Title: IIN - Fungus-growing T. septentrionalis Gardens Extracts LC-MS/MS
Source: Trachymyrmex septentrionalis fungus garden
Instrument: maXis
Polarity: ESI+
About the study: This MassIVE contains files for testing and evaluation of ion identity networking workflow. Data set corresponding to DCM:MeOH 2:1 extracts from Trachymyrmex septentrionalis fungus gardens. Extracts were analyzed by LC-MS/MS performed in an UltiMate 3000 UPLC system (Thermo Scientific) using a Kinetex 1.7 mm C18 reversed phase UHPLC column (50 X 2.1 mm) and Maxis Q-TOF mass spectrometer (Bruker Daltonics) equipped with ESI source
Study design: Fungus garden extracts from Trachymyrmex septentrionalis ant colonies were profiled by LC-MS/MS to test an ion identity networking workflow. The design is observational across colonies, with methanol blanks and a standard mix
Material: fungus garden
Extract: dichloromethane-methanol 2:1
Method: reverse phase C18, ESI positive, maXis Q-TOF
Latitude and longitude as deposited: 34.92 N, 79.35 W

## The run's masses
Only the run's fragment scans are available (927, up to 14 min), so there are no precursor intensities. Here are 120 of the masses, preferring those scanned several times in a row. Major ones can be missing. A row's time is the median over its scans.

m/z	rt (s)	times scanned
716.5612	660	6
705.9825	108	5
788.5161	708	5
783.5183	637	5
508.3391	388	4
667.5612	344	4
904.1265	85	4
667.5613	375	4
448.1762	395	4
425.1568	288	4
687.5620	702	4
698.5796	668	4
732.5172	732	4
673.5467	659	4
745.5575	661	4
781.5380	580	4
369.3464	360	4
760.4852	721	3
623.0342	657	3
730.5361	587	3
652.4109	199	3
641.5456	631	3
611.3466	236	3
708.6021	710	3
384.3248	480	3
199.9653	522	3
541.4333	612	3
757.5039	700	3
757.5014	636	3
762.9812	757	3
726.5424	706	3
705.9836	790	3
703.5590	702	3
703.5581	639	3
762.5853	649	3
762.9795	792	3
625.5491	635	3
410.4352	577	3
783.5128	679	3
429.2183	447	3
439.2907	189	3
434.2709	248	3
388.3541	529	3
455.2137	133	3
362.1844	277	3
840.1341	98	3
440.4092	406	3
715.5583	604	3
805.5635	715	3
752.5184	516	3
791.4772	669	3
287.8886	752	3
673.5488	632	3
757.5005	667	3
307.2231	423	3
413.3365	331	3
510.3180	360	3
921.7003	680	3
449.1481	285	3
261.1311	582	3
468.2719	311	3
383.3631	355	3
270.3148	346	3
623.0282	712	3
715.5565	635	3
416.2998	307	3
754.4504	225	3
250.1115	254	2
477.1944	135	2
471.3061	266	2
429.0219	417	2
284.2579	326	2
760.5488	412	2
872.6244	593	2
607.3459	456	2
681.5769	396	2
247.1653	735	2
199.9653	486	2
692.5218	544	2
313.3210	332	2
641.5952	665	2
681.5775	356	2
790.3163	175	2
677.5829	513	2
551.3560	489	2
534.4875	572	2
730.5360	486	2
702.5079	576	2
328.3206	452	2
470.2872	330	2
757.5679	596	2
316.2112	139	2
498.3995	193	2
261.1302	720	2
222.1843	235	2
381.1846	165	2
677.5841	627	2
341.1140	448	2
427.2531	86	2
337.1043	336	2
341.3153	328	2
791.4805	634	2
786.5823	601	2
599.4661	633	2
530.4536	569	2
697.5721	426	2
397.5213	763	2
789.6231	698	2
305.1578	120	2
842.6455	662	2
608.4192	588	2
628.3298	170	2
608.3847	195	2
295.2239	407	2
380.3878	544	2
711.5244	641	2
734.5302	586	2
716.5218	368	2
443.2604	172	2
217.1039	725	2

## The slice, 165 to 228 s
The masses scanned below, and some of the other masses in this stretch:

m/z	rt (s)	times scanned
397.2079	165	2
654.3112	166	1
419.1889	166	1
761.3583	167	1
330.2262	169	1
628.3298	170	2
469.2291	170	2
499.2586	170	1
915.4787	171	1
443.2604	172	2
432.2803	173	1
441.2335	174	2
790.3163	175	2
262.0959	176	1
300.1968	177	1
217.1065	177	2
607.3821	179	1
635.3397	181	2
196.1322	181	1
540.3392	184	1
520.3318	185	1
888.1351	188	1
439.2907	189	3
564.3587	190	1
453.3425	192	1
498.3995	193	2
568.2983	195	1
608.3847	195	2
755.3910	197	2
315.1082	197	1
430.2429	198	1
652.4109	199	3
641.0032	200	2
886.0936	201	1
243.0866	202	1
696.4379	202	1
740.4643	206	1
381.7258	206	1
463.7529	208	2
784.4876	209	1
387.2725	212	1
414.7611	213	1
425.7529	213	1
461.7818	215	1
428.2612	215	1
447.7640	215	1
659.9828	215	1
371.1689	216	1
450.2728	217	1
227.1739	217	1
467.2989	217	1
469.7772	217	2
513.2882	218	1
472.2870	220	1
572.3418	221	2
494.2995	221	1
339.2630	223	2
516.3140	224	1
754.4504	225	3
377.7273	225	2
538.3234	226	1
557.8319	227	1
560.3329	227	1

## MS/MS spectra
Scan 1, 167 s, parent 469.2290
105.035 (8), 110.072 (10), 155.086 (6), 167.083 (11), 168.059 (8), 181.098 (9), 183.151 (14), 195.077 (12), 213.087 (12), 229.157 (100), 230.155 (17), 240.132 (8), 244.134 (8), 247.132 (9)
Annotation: By mass alone: 155.086 C12H11+. Formula: undetermined. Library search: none.

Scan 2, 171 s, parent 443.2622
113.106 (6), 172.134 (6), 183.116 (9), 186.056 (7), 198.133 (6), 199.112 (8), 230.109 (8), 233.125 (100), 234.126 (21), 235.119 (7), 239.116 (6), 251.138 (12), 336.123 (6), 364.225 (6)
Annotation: Ion formula probably C22H36N4NaO4+. The call may need more than this one scan.
Peak assignments:
- 113.106 = C6H13N2+
- 172.134 = C9H18NO2+
- 183.116 = C14H15+
- 186.056 = C11H8NO2+
- 199.112 = C14H15O+

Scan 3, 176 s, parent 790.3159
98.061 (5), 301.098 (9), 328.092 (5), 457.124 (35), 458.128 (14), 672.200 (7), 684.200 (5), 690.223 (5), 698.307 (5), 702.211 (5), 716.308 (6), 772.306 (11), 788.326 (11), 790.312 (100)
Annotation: Precursor loses H2O to 772.306. By mass alone: 98.061 C5H8NO+. Formula: undetermined. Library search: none.

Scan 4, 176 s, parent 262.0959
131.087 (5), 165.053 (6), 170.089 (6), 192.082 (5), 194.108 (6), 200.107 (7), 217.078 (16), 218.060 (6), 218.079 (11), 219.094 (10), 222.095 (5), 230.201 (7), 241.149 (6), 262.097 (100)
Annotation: Ion formula probably C16H12N3O+. This scan alone may not settle the call.

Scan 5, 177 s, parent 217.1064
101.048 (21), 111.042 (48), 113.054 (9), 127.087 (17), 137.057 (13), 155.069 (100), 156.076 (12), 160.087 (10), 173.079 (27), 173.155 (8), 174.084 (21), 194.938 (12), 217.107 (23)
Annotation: Ion formula probably C10H17O5+. The call may need more than this one scan. Some main peaks are unassigned, so the spectrum may be mixed.

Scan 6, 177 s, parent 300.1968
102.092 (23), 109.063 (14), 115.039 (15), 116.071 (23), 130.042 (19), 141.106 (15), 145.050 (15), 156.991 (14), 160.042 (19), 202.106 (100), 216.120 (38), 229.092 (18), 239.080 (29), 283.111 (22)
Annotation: By mass alone: 116.071 C5H10NO2+. Formula: undetermined. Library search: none.

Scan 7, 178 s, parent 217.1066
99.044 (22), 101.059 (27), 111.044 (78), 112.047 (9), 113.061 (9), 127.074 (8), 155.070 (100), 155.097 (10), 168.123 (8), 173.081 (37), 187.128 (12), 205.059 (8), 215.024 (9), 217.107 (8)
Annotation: Ion formula probably C10H17O5+. The call may need more than this one scan.
Peak assignments:
- 99.044 = C5H7O2+ (C5H10O3 lost)
- 101.059 = C5H9O2+ (C5H8O3 lost)
- 111.044 = C6H7O2+ (C4H10O3 lost)
- 127.074 = C7H11O2+ (C3H6O3 lost)
- 155.070 = C8H11O3+ (C2H6O2 lost)
- 173.081 = C8H13O4+ (C2H4O lost)
- 217.107 = C10H17O5+ (precursor)
Candidates, with the chance of each:
- bis(2-hydroxyethyl) hexanedioate, O=C(CCCCC(=O)OCCO)OCCO as [M+H-H2O]+ (9%)
- Lactone G (AA-DEG), O=C1CCCCC(=O)OCCOCCO1 as [M+H]+ (9%)
- 6-[2-(2-hydroxyethoxy)ethoxy]-6-oxohexanoic acid, O=C(O)CCCCC(=O)OCCOCCO as [M+H-H2O]+ (6%)
- other (76%)

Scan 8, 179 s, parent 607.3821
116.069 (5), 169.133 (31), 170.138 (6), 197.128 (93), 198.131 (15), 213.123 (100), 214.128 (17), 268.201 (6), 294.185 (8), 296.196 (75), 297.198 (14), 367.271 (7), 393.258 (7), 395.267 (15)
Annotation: Tentatively CC(C)C(NC(=O)C1CCCN1)C(=O)NC(C(=O)NC(C(=O)N1CCCC1C(=O)N1CCCC1C(=O)O)C(C)C)C(C)C or a related isomer (C30H50N6O7, [M+H]+). Likely class: Polypeptides.
Peak assignments:
- 169.133 = C9H17N2O+
- 197.128 = C10H17N2O2+
- 213.123 = C10H17N2O3+
- 268.201 = C14H26N3O2+
- 294.185 = C20H24NO+
- 296.196 = C15H26N3O3+

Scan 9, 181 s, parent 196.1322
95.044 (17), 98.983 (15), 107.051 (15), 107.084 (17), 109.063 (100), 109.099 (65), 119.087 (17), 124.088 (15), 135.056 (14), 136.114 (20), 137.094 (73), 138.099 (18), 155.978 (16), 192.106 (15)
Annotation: Composition C11H18NO2+; not identified further. Some main peaks are unassigned, so the spectrum may be mixed.

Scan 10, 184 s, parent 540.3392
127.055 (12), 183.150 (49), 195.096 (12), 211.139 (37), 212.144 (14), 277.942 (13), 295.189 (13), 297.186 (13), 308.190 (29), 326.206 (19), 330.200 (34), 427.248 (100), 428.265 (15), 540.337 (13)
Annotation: Ion formula probably C26H46N5O7+.
Peak assignments:
- 127.055 = C10H7+
- 183.150 = C10H19N2O+
- 211.139 = C6H19N4O4+
- 297.186 = C20H25O2+
- 308.190 = C11H26N5O5+
- 540.337 = C26H46N5O7+ (precursor)
Candidates for C26H45N5O7 [M+H]+, with the chance of each:
- CCC(C)C(N)C(=O)N1CCCC1C(=O)N1CCCC1C(=O)NC(CC(C)C)C(=O)NC(C(=O)O)C(C)O (7%)
- CCC(C)C(N)C(=O)N1CCCC1C(=O)N1CCCC1C(=O)NC(C(=O)NC(C(=O)O)C(C)O)C(C)CC (in silico) (3%)
- other (90%)

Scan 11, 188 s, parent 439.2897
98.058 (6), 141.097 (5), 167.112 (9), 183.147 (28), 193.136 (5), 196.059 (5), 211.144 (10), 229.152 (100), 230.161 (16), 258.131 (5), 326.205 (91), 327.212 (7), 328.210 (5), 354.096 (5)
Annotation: Likely formula C22H38N4O5 ([M+H]+, ion C22H39N4O5+).

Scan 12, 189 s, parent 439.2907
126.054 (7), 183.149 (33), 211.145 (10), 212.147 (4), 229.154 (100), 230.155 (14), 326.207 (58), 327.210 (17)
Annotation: Likely formula C22H38N4O5 ([M+H]+, ion C22H39N4O5+). Likely class: Polypeptides.
Peak assignments:
- 126.054 = C6H8NO2+
- 183.149 = C10H19N2O+
- 211.145 = C11H19N2O2+
- 229.154 = C11H21N2O3+
- 326.207 = C16H28N3O4+ (C6H11NO lost)
Candidates for C22H38N4O5 [M+H]+, with the chance of each:
- CC(C)CC(N)C(=O)N1CCCC1C(=O)N1CCCC1C(=O)NC(CC(C)C)C(=O)O (9%)
- CCC(C)C(N)C(=O)N1CCCC1C(=O)N1CCCC1C(=O)NC(CC(C)C)C(=O)O (in silico) (7%)
- CCC(C)C(NC(=O)C1CCCN1C(=O)C1CCCN1C(=O)C(N)CC(C)C)C(=O)O (in silico) (4%)
- CCC(C)C(N)C(=O)N1CCCC1C(=O)N1CCCC1C(=O)NC(C(=O)O)C(C)CC (in silico) (4%)
- other (76%)

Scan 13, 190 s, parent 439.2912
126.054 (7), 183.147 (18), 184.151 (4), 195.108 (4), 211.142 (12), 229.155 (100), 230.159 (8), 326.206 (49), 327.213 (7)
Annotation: Likely formula C22H38N4O5 ([M+H]+, ion C22H39N4O5+). Likely class: Polypeptides.
Peak assignments:
- 126.054 = C6H8NO2+
- 195.108 = C5H15N4O4+
- 211.142 = C6H19N4O4+
- 229.155 = C11H21N2O3+
- 326.206 = C16H28N3O4+ (C6H11NO lost)
Candidates for C22H38N4O5 [M+H]+, with the chance of each:
- CC(C)CC(N)C(=O)N1CCCC1C(=O)N1CCCC1C(=O)NC(CC(C)C)C(=O)O (9%)
- CCC(C)C(N)C(=O)N1CCCC1C(=O)N1CCCC1C(=O)NC(CC(C)C)C(=O)O (in silico) (7%)
- CCC(C)C(NC(=O)C1CCCN1C(=O)C1CCCN1C(=O)C(N)CC(C)C)C(=O)O (in silico) (4%)
- CCC(C)C(N)C(=O)N1CCCC1C(=O)N1CCCC1C(=O)NC(C(=O)O)C(C)CC (in silico) (4%)
- other (76%)

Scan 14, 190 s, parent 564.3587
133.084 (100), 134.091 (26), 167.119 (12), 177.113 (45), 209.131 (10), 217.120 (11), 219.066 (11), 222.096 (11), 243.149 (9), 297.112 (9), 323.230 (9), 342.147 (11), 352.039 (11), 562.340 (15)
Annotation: Composition C24H54NO13+; not identified further. Some main peaks are unassigned, so the spectrum may be mixed.

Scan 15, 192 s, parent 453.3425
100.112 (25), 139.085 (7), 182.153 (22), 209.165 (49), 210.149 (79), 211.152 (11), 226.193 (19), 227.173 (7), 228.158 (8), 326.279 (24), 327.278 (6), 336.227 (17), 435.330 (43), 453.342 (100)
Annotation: Composition C24H45N4O4+; not identified further. Likely class: Lactams.
Peak assignments:
- 100.112 = C6H14N+
- 139.085 = C7H11N2O+
- 182.153 = C11H20NO+
- 209.165 = C12H21N2O+
- 210.149 = C12H20NO2+
- 228.158 = C12H22NO3+
- 326.279 = C18H36N3O2+ (C6H9NO2 lost)
- 336.227 = C18H30N3O3+ (C6H15NO lost)
- 435.330 = C24H43N4O3+ (H2O lost)
- 453.342 = C24H45N4O4+ (precursor)

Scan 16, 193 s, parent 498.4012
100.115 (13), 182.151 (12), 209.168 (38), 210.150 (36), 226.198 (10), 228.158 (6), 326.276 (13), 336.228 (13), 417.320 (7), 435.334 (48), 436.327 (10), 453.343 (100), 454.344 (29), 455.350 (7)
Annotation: Ion formula probably C25H56NO8+. The call may need more than this one scan.
Peak assignments:
- 210.150 = C12H20NO2+
- 228.158 = C12H22NO3+
- 417.320 = C23H45O6+
- 435.334 = C23H47O7+
- 436.327 = C22H46NO7+
- 453.343 = C23H49O8+ (C2H7N lost)

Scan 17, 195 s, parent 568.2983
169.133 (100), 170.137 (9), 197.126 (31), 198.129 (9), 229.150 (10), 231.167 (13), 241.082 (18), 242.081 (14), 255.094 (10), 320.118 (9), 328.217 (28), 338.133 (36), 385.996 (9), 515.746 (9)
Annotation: Ion formula probably C26H42N5O9+.
Peak assignments:
- 169.133 = C9H17N2O+
- 197.126 = C5H17N4O4+
- 241.082 = C10H13N2O5+
- 242.081 = C14H12NO3+
- 255.094 = C6H15N4O7+
- 320.118 = C10H18N5O7+
- 328.217 = C11H30N5O6+

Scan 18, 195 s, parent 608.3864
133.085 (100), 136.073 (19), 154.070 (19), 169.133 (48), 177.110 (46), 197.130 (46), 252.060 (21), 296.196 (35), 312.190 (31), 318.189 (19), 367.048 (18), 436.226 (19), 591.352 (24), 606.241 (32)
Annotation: Ion formula probably C26H58NO14+. This scan alone may not settle the call. Some main peaks are unassigned, so the spectrum may be mixed.

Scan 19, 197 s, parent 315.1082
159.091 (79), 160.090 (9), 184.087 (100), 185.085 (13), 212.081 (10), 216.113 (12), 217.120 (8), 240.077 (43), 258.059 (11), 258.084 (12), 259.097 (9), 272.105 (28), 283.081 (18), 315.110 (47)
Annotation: Ion formula probably C15H15N4O4+.
Peak assignments:
- 159.091 = C10H11N2+ (C5H4N2O4 lost)
- 184.087 = C11H10N3+ (C4H5NO4 lost)
- 212.081 = C12H10N3O+ (C3H5NO3 lost)
- 216.113 = C12H14N3O+ (C3HNO3 lost)
- 240.077 = C13H10N3O2+ (C2H5NO2 lost)
- 272.105 = C14H14N3O3+ (HNCO lost)
- 283.081 = C14H11N4O3+ (CH4O lost)
- 315.110 = C15H15N4O4+ (precursor)
Candidates for C15H14N4O4 [M+H]+, with the chance of each:
- COC(=O)Cn1c2nc(=O)[nH]c(=O)c-2nc2cc(C)c(C)cc21 (in silico) (11%)
- Cc1cc2nc3c(=O)n(CC(=O)O)c(=O)nc-3n(C)c2cc1C (3%)
- other (86%)

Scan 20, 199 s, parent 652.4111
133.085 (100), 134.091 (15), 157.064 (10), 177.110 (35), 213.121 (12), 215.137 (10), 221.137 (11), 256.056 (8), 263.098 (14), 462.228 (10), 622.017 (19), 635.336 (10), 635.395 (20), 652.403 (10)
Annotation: Likely HO-PEG14-OH, OCCOCCOCCOCCOCCOCCOCCOCCOCCOCCOCCOCCOCCOCCO (C28H58O15, [M+NH4]+). Likely class: Organooxygen compounds.
Peak assignments:
- 133.085 = C6H13O3+ (*CCOCCOCCO)
- 157.064 = C11H9O+
- 221.137 = C10H21O5+ (*CCOCCOCCOCCOCCO)
Candidates for C28H58O15 [M+NH4]+, with the chance of each:
- HO-PEG14-OH, OCCOCCOCCOCCOCCOCCOCCOCCOCCOCCOCCOCCOCCOCCO (83%)
- other (17%)

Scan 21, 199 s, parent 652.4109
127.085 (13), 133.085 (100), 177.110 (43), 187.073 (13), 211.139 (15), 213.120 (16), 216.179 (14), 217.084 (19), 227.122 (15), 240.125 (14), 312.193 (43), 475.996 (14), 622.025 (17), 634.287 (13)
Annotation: Composition C28H62NO15+; not identified further. This scan alone may not settle the call. Some main peaks are unassigned, so the spectrum may be mixed.

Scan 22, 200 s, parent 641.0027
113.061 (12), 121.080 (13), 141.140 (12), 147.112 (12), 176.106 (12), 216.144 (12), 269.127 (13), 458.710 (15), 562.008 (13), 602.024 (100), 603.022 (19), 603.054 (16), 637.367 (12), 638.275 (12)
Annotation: By mass alone: 147.112 C6H15N2O2+, 141.140 C8H17N2+, 113.061 C6H9O2+. Formula: undetermined. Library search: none.

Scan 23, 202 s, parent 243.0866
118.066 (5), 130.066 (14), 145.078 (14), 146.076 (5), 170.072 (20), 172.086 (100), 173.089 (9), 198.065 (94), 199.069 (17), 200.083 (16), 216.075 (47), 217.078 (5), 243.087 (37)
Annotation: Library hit: lumichrome; C12H10N4O2; [M+H]+; Cc1cc2nc3[nH]c(=O)[nH]c(=O)c3nc2cc1C. Compound class: Organoheterocyclic compounds > Pteridines and derivatives.
Peak assignments:
- 118.066 = C8H8N+ (C4H3N3O2 lost)
- 130.066 = C9H8N+ (C3H3N3O2 lost)
- 170.072 = C10H8N3+ (C2H3NO2 lost)
- 172.086 = C10H10N3+ (C2HNO2 lost)
- 198.065 = C11H8N3O+ (CH3NO lost)
- 200.083 = C11H10N3O+ (HNCO lost)
- 216.075 = C11H10N3O2+ (HCN lost)
- 243.087 = C12H11N4O2+ (precursor)

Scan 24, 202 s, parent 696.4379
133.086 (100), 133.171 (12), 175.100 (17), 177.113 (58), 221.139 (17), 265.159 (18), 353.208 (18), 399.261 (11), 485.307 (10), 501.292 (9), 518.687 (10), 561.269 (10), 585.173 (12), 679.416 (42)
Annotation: HO-PEG15-OH, OCCOCCOCCOCCOCCOCCOCCOCCOCCOCCOCCOCCOCCOCCOCCO; C30H62O16, [M+NH4]+. No standard was run. Likely class: Organooxygen compounds.
Peak assignments:
- 133.086 = C6H13O3+ (*CCOCCOCCO)
- 177.113 = C8H17O4+ (*CCOCCOCCOCCO)
- 221.139 = C10H21O5+ (*CCOCCOCCOCCOCCO)
- 265.159 = C19H21O+
- 353.208 = C23H29O3+
- 399.261 = C18H39O9+ (*CCOCCOCCOCCOCCOCCOCCOCCOCCO)
- 679.416 = C30H63O16+ (NH3 lost)
Candidates for C30H62O16 [M+NH4]+, with the chance of each:
- HO-PEG15-OH, OCCOCCOCCOCCOCCOCCOCCOCCOCCOCCOCCOCCOCCOCCOCCO (96%)
- other (4%)

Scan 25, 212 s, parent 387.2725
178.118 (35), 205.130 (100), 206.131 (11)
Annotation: Composition C20H36N4NaO2+; not identified further.
Peak assignments:
- 205.130 = C10H18N2NaO+ (C10H18N2O lost)

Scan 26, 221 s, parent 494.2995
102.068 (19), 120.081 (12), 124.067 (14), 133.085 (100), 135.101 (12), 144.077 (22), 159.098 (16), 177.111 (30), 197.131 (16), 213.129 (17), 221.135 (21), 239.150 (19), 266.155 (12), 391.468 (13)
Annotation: By mass alone: 135.101 C6H15O3+, 120.081 C8H10N+. Formula: undetermined. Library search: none.

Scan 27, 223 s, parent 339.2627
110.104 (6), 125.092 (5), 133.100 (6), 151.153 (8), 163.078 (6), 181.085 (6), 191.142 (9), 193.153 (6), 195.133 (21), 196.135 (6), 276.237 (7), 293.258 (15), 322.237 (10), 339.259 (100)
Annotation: Precursor loses NH3 to 322.237, CH2O2 to 293.258. Formula: undetermined. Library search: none.

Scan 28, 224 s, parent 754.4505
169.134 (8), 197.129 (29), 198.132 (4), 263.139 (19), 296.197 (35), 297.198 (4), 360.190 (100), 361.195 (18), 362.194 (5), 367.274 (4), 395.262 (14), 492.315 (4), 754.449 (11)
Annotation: Likely formula C39H59N7O8 ([M+H]+, ion C39H60N7O8+). Likely class: Polypeptides.
Peak assignments:
- 169.134 = C9H17N2O+
- 197.129 = C10H17N2O2+
- 263.139 = C14H19N2O3+
- 296.197 = C15H26N3O3+
- 367.274 = C24H35N2O+
- 754.449 = C39H60N7O8+ (precursor)
Candidates for C39H59N7O8 [M+H]+, with the chance of each:
- CC(C)C(N)C(=O)N1CCCC1C(=O)NC(C(=O)NC(C(=O)N1CCCC1C(=O)N1CCCC1C(=O)NC(Cc1ccccc1)C(=O)O)C(C)C)C(C)C (in silico) (12%)
- other (88%)

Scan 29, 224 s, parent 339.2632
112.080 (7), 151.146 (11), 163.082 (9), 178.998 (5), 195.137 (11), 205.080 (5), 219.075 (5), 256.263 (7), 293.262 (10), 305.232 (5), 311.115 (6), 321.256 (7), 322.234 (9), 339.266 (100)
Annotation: Ion formula probably C19H35N2O3+.

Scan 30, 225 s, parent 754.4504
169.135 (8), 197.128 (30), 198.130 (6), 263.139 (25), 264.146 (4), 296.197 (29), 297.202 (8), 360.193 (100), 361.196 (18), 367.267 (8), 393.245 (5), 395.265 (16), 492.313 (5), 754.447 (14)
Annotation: Likely formula C39H59N7O8 ([M+H]+, ion C39H60N7O8+). Likely class: Polypeptides.
Peak assignments:
- 169.135 = C9H17N2O+
- 197.128 = C10H17N2O2+
- 263.139 = C14H19N2O3+
- 264.146 = C12H18N5O2+
- 296.197 = C15H26N3O3+
- 754.447 = C39H60N7O8+ (precursor)
Candidates for C39H59N7O8 [M+H]+, with the chance of each:
- CC(C)C(N)C(=O)N1CCCC1C(=O)NC(C(=O)NC(C(=O)N1CCCC1C(=O)N1CCCC1C(=O)NC(Cc1ccccc1)C(=O)O)C(C)C)C(C)C (in silico) (12%)
- other (88%)

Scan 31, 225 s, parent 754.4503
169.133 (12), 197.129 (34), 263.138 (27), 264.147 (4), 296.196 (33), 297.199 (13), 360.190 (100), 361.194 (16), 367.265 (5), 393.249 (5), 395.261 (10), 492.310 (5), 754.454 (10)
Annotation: Likely formula C39H59N7O8 ([M+H]+, ion C39H60N7O8+). Likely class: Polypeptides.
Peak assignments:
- 169.133 = C9H17N2O+
- 197.129 = C10H17N2O2+
- 296.196 = C15H26N3O3+
- 754.454 = C39H60N7O8+ (precursor)
Candidates for C39H59N7O8 [M+H]+, with the chance of each:
- CC(C)C(N)C(=O)N1CCCC1C(=O)NC(C(=O)NC(C(=O)N1CCCC1C(=O)N1CCCC1C(=O)NC(Cc1ccccc1)C(=O)O)C(C)C)C(C)C (in silico) (12%)
- other (88%)

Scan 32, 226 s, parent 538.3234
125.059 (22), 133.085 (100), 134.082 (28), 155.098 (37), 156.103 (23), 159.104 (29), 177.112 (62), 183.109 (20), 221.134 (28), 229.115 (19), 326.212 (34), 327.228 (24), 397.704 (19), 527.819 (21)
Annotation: By mass alone: 156.103 C8H14NO2+. Formula: undetermined. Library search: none.

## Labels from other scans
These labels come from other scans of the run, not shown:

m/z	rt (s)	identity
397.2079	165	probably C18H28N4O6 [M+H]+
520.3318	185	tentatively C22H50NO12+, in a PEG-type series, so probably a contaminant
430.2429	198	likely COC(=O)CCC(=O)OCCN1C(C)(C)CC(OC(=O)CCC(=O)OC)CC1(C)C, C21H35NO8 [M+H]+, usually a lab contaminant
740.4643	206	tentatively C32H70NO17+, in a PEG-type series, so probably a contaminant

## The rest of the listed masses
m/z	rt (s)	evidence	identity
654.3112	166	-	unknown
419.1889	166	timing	probably [M+Na]+ of the molecule that gives 397.2079 (C18H28N4O6)
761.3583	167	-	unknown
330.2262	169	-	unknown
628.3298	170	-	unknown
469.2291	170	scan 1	unknown
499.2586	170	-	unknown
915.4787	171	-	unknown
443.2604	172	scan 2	tentatively C22H36N4NaO4+
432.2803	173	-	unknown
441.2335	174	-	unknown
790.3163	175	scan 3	unknown
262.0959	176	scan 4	tentatively C16H12N3O+
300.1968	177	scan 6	unknown
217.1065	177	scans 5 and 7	tentatively C10H17O5+ (the spectrum may be mixed)
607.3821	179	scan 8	tentatively CC(C)C(NC(=O)C1CCCN1)C(=O)NC(C(=O)NC(C(=O)N1CCCC1C(=O)N1CCCC1C(=O)O)C(C)C)C(C)C or an isomer, C30H50N6O7 [M+H]+
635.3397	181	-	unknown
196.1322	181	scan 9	probably C11H18NO2+ (the spectrum may be mixed)
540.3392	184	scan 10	tentatively C26H46N5O7+
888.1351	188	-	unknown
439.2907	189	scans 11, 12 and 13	probably C22H38N4O5 [M+H]+
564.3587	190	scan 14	probably C24H54NO13+ (the spectrum may be mixed), in a PEG-type series, so probably a contaminant
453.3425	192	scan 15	C24H45N4O4+
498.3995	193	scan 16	tentatively C25H56NO8+
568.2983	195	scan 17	tentatively C26H42N5O9+
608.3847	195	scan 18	tentatively C26H58NO14+ (the spectrum may be mixed), in a PEG-type series, so probably a contaminant
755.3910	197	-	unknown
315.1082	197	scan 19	tentatively C15H15N4O4+
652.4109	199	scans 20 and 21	likely HO-PEG14-OH, C28H58O15 [M+NH4]+, usually a lab contaminant
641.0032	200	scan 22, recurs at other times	unknown (perhaps background, or a peak's tail)
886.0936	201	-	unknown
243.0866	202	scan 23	putatively lumichrome, C12H10N4O2 [M+H]+
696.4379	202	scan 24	HO-PEG15-OH, C30H62O16 [M+NH4]+, usually a lab contaminant
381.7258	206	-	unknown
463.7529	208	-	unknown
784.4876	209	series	likely a PEG-type polymer or detergent, in a series 44.026 Da apart in neutral mass
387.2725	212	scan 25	C20H36N4NaO2+
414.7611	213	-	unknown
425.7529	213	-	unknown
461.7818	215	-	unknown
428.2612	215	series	likely a PEG-type polymer or detergent, in a series 44.026 Da apart in neutral mass
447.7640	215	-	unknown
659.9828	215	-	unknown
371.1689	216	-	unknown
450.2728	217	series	likely a PEG-type polymer or detergent, in a series 44.026 Da apart in neutral mass
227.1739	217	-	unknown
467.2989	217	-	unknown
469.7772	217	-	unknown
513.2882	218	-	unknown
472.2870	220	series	likely a PEG-type polymer or detergent, in a series 44.026 Da apart in neutral mass
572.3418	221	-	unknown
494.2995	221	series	likely a PEG-type polymer or detergent, in a series 44.026 Da apart in neutral mass
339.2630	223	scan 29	tentatively C19H35N2O3+
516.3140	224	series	likely a PEG-type polymer or detergent, in a series 44.026 Da apart in neutral mass
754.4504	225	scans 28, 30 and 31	probably C39H59N7O8 [M+H]+
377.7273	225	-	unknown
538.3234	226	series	likely a PEG-type polymer or detergent, in a series 44.026 Da apart in neutral mass
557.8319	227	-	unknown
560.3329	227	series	likely a PEG-type polymer or detergent, in a series 44.026 Da apart in neutral mass

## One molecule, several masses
- At 165 s, 2 masses probably come from one molecule, C18H28N4O6: 397.2079 [M+H]+ and 419.1889 [M+Na]+.